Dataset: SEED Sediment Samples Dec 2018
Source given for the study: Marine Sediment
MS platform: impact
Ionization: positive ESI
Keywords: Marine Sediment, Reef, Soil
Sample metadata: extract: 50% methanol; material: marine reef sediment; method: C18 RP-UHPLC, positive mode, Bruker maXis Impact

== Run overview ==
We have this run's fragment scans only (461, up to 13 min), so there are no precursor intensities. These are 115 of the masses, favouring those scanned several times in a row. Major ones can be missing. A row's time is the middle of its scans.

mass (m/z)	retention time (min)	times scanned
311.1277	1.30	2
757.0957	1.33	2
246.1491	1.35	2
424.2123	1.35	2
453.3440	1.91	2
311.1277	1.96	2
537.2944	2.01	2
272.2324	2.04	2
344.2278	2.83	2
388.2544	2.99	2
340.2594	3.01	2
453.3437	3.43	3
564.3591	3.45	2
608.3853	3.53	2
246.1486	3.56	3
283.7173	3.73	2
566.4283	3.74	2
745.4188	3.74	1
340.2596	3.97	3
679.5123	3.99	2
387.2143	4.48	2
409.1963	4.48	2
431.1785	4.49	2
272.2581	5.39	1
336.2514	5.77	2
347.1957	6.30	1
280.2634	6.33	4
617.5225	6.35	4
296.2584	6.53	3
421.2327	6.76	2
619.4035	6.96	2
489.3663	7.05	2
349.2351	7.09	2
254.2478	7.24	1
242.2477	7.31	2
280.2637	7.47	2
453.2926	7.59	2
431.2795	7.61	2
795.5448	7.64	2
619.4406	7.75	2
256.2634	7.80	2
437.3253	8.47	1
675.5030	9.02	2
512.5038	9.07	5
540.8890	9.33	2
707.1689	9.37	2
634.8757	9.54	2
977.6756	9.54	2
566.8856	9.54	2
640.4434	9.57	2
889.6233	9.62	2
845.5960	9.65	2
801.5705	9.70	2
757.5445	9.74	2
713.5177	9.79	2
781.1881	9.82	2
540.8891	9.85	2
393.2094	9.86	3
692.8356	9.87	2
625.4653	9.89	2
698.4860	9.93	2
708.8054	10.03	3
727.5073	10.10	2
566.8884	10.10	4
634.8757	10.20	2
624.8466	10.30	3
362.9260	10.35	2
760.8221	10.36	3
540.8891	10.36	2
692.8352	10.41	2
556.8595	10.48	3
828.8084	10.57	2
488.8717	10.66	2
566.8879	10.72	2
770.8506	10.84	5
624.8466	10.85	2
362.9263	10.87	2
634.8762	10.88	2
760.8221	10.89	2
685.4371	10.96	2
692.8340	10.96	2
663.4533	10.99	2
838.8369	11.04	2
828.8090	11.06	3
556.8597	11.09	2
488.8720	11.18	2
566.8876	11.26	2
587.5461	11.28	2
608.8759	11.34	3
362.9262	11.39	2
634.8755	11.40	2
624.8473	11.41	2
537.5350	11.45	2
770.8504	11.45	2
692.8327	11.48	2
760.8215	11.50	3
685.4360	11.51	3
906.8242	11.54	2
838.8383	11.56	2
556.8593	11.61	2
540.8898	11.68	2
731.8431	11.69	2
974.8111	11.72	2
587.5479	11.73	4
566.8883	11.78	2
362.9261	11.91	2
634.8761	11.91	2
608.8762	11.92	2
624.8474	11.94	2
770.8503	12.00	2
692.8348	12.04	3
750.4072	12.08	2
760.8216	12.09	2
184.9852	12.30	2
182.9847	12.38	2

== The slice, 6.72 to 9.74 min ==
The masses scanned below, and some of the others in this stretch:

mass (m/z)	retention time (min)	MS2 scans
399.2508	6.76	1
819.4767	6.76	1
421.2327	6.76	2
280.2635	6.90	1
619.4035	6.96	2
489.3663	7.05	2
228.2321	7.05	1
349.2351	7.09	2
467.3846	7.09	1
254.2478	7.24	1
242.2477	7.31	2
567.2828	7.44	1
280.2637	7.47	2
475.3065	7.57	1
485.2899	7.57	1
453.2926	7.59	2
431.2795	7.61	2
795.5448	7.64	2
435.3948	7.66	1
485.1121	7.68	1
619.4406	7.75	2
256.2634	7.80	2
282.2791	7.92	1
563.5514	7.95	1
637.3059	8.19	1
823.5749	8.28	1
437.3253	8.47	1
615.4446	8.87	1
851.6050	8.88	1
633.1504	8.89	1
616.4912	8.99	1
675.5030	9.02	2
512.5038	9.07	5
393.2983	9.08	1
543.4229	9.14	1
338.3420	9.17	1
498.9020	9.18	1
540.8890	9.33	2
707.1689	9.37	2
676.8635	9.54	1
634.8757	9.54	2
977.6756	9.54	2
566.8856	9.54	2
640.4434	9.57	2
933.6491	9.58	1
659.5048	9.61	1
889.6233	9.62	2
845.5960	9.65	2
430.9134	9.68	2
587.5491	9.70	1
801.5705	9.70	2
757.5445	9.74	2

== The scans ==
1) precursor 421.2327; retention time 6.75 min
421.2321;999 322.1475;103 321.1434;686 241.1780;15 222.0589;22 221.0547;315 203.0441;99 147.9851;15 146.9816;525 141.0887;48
Composition C18H39NaO7P+; not identified further.
Fragment ions: 421.2321 C18H39NaO7P+ (precursor) | 321.1434 C12H27NaO6P+ | 221.0547 C6H15NaO5P+ | 203.0441 C6H13NaO4P+ | 146.9816 C2H5NaO4P+ | 141.0887 C6H14NaO2+

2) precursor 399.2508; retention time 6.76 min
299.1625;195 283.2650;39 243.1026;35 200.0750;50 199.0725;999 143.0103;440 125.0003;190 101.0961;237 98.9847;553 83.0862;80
C18H39O7P, [M+H]+: Tri(butoxyethyl)phosphate or an isomer (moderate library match). CCCCOCCOP(=O)(OCCOCCCC)OCCOCCCC.
Fragment ions: 299.1625 C12H28O6P+ | 199.0725 C6H16O5P+ | 143.0103 C2H8O5P+ | 125.0003 C2H6O4P+ | 101.0961 C6H13O+ | 98.9847 H4O4P+ | 83.0862 C6H11+

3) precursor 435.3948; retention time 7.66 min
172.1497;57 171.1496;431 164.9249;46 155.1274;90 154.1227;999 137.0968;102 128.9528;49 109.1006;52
Composition C27H51N2O2+; not identified further.
Fragment ions: 171.1496 C9H19N2O+ | 154.1227 C9H16NO+ | 137.0968 C9H13O+ | 109.1006 C8H13+

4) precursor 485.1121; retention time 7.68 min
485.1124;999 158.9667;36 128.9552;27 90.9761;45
Composition C23H21F3N2NaO3S+; not identified further. This ion alone may not settle the call.

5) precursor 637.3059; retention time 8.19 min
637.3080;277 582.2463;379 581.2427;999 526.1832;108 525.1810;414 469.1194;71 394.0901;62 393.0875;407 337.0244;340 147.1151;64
Tentative composition C33H51O8P2+.
Fragment ions: 637.3080 C33H51O8P2+ (precursor) | 581.2427 C29H43O8P2+ (loss of C4H8) | 525.1810 C25H35O8P2+ | 469.1194 C21H27O8P2+ | 393.0875 C15H23O8P2+ | 337.0244 C11H15O8P2+
Possible structures for C33H50O8P2 [M+H]+ (probability): CC(C)(C)c1ccc(OP2(=O)OCC3(CO2)COP(=O)(Oc2ccc(C(C)(C)C)cc2C(C)(C)C)OC3)c(C(C)(C)C)c1, p=47% | something else, p=53%

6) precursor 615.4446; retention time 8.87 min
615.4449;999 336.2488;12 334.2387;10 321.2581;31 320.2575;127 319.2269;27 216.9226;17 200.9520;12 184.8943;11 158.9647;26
Reads as siloxane background ion. A better scan would help confirm this.

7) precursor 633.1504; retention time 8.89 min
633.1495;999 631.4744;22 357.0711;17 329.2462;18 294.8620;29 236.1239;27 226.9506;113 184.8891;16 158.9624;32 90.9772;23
Tentative composition C33H31Cl2N4O3S+. A better scan would help confirm this.

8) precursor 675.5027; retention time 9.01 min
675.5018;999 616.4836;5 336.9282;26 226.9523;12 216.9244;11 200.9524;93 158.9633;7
Reads as inorganic or metal-containing ion.

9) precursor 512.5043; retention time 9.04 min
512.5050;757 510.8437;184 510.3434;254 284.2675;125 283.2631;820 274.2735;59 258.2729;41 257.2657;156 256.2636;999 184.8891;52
Composition C32H66NO3+; not identified further. A better scan would help confirm this.
Fragment ions: 512.5050 C32H66NO3+ (precursor) | 283.2631 C18H35O2+ | 274.2735 C16H36NO2+ | 256.2636 C16H34NO+

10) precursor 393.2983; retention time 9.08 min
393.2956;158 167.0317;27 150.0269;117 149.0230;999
Ion C22H42NaO4+, likely [M+Na]+ of C22H42O4; structure open.

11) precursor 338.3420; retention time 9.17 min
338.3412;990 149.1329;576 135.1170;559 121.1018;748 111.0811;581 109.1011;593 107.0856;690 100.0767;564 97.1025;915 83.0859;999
A weak lead: FA 22:1 amide, C22H43NO, [M+H]+.
Fragment ions: 338.3412 C22H44NO+ (precursor) | 149.1329 C11H17+ | 135.1170 C10H15+ | 121.1018 C9H13+ | 111.0811 C7H11O+ | 109.1011 C8H13+ | 107.0856 C8H11+ | 100.0767 C5H10NO+ | 83.0859 C6H11+

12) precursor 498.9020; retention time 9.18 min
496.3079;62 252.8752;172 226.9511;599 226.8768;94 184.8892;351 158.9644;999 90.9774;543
Reads as salt cluster ion.

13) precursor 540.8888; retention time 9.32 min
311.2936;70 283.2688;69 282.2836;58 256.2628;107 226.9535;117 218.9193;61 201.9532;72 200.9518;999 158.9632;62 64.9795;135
Reads as inorganic or metal-containing ion.

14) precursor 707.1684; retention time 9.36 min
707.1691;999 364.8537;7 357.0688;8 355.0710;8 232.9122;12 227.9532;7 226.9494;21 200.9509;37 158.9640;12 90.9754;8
Reads as siloxane background ion. A better scan would help confirm this.

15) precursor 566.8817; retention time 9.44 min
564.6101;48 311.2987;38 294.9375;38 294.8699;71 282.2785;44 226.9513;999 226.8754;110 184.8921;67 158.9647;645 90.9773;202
Reads as inorganic or metal-containing ion.

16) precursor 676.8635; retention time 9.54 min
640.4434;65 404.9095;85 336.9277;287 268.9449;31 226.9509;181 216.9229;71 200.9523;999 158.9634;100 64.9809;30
Reads as inorganic or metal-containing ion.

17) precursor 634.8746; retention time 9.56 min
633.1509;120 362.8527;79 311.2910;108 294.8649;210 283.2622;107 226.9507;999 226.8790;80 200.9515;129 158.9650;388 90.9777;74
Reads as salt cluster ion.

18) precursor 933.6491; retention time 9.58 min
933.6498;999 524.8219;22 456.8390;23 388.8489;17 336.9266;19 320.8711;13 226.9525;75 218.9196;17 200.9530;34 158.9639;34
Tentative composition C48H94NaO15+. This ion alone may not settle the call.

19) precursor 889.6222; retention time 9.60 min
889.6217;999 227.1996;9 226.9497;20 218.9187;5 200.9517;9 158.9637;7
Tentative composition C46H90NaO14+. A better scan would help confirm this.

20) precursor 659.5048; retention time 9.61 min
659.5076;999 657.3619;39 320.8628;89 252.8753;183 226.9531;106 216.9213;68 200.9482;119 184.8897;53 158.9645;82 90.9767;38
Reads as inorganic or metal-containing ion.

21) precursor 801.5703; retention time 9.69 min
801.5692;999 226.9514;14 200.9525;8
Tentative composition C42H82NaO12+. This ion alone may not settle the call.

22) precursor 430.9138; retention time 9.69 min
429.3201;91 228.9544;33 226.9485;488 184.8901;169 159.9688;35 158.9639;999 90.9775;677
Reads as salt cluster ion.

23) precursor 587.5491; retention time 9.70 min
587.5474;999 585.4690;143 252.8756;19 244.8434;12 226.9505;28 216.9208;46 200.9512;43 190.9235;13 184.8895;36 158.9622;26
Reads as inorganic or metal-containing ion.

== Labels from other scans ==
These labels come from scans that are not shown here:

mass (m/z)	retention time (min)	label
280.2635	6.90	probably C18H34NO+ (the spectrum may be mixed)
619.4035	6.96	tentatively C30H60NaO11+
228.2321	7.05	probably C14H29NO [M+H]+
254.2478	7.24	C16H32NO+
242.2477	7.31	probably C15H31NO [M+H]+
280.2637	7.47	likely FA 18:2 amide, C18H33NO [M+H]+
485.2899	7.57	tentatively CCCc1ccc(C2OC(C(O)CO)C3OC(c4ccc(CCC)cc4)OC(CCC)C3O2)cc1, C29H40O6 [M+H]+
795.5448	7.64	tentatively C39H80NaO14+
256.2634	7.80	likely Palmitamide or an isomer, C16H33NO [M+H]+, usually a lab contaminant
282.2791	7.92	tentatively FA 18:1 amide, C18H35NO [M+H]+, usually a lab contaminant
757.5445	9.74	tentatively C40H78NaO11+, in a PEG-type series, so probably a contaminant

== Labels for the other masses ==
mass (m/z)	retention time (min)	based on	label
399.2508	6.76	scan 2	tentatively Tri(butoxyethyl)phosphate or an isomer, C18H39O7P [M+H]+, usually a lab contaminant
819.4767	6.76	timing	probably [2M+Na]+ of the molecule that gives 399.2508 (tentatively Tri(butoxyethyl)phosphate or an isomer), usually a lab contaminant
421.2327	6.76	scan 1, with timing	probably [M+Na]+ of the molecule that gives 399.2508 (tentatively Tri(butoxyethyl)phosphate or an isomer), usually a lab contaminant
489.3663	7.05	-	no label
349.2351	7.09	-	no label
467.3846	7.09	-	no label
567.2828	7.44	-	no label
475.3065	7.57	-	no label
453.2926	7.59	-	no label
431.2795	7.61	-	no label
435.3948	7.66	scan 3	C27H51N2O2+
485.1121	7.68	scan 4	probably C23H21F3N2NaO3S+
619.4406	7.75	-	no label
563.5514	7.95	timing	probably [2M+H]+ of the molecule that gives 282.2791 (tentatively FA 18:1 amide), usually a lab contaminant
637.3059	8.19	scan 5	tentatively C33H51O8P2+
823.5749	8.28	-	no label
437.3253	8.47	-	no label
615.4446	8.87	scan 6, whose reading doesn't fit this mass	no label
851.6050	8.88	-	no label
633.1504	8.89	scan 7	tentatively C33H31Cl2N4O3S+
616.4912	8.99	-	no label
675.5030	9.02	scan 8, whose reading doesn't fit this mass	no label
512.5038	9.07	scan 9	probably C32H66NO3+
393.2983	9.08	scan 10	probably C22H42O4 [M+Na]+
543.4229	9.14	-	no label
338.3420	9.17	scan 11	tentatively FA 22:1 amide, C22H43NO [M+H]+, usually a lab contaminant
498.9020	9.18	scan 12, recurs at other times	probably a salt cluster ion (perhaps background, or a peak's tail)
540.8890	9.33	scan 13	probably an inorganic or metal-containing ion
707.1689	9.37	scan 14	probably a siloxane background ion
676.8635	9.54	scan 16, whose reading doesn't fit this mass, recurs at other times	no label (perhaps background, or a peak's tail)
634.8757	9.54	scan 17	probably a salt cluster ion
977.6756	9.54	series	probably an ethoxylated polymer, in a series 44.026 Da apart in neutral mass
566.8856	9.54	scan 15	probably an inorganic or metal-containing ion
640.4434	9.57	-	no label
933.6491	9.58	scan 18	tentatively C48H94NaO15+, in a PEG-type series, so probably a contaminant
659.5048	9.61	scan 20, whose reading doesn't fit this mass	no label
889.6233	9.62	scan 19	tentatively C46H90NaO14+, in a PEG-type series, so probably a contaminant
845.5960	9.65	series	probably an ethoxylated polymer, in a series 44.026 Da apart in neutral mass
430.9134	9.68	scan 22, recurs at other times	probably a salt cluster ion (perhaps background, or a peak's tail)
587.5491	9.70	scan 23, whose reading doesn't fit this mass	no label
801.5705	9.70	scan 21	tentatively C42H82NaO12+, in a PEG-type series, so probably a contaminant

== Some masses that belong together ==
- At 6.76 min, 3 masses probably come from one molecule, tentatively Tri(butoxyethyl)phosphate or an isomer (C18H39O7P), usually a lab contaminant: 399.2508 [M+H]+, 421.2327 [M+Na]+ and 819.4767 [2M+Na]+.
- At 7.92 min, 2 masses probably come from one molecule, tentatively FA 18:1 amide (C18H35NO), usually a lab contaminant: 282.2791 [M+H]+ and 563.5514 [2M+H]+.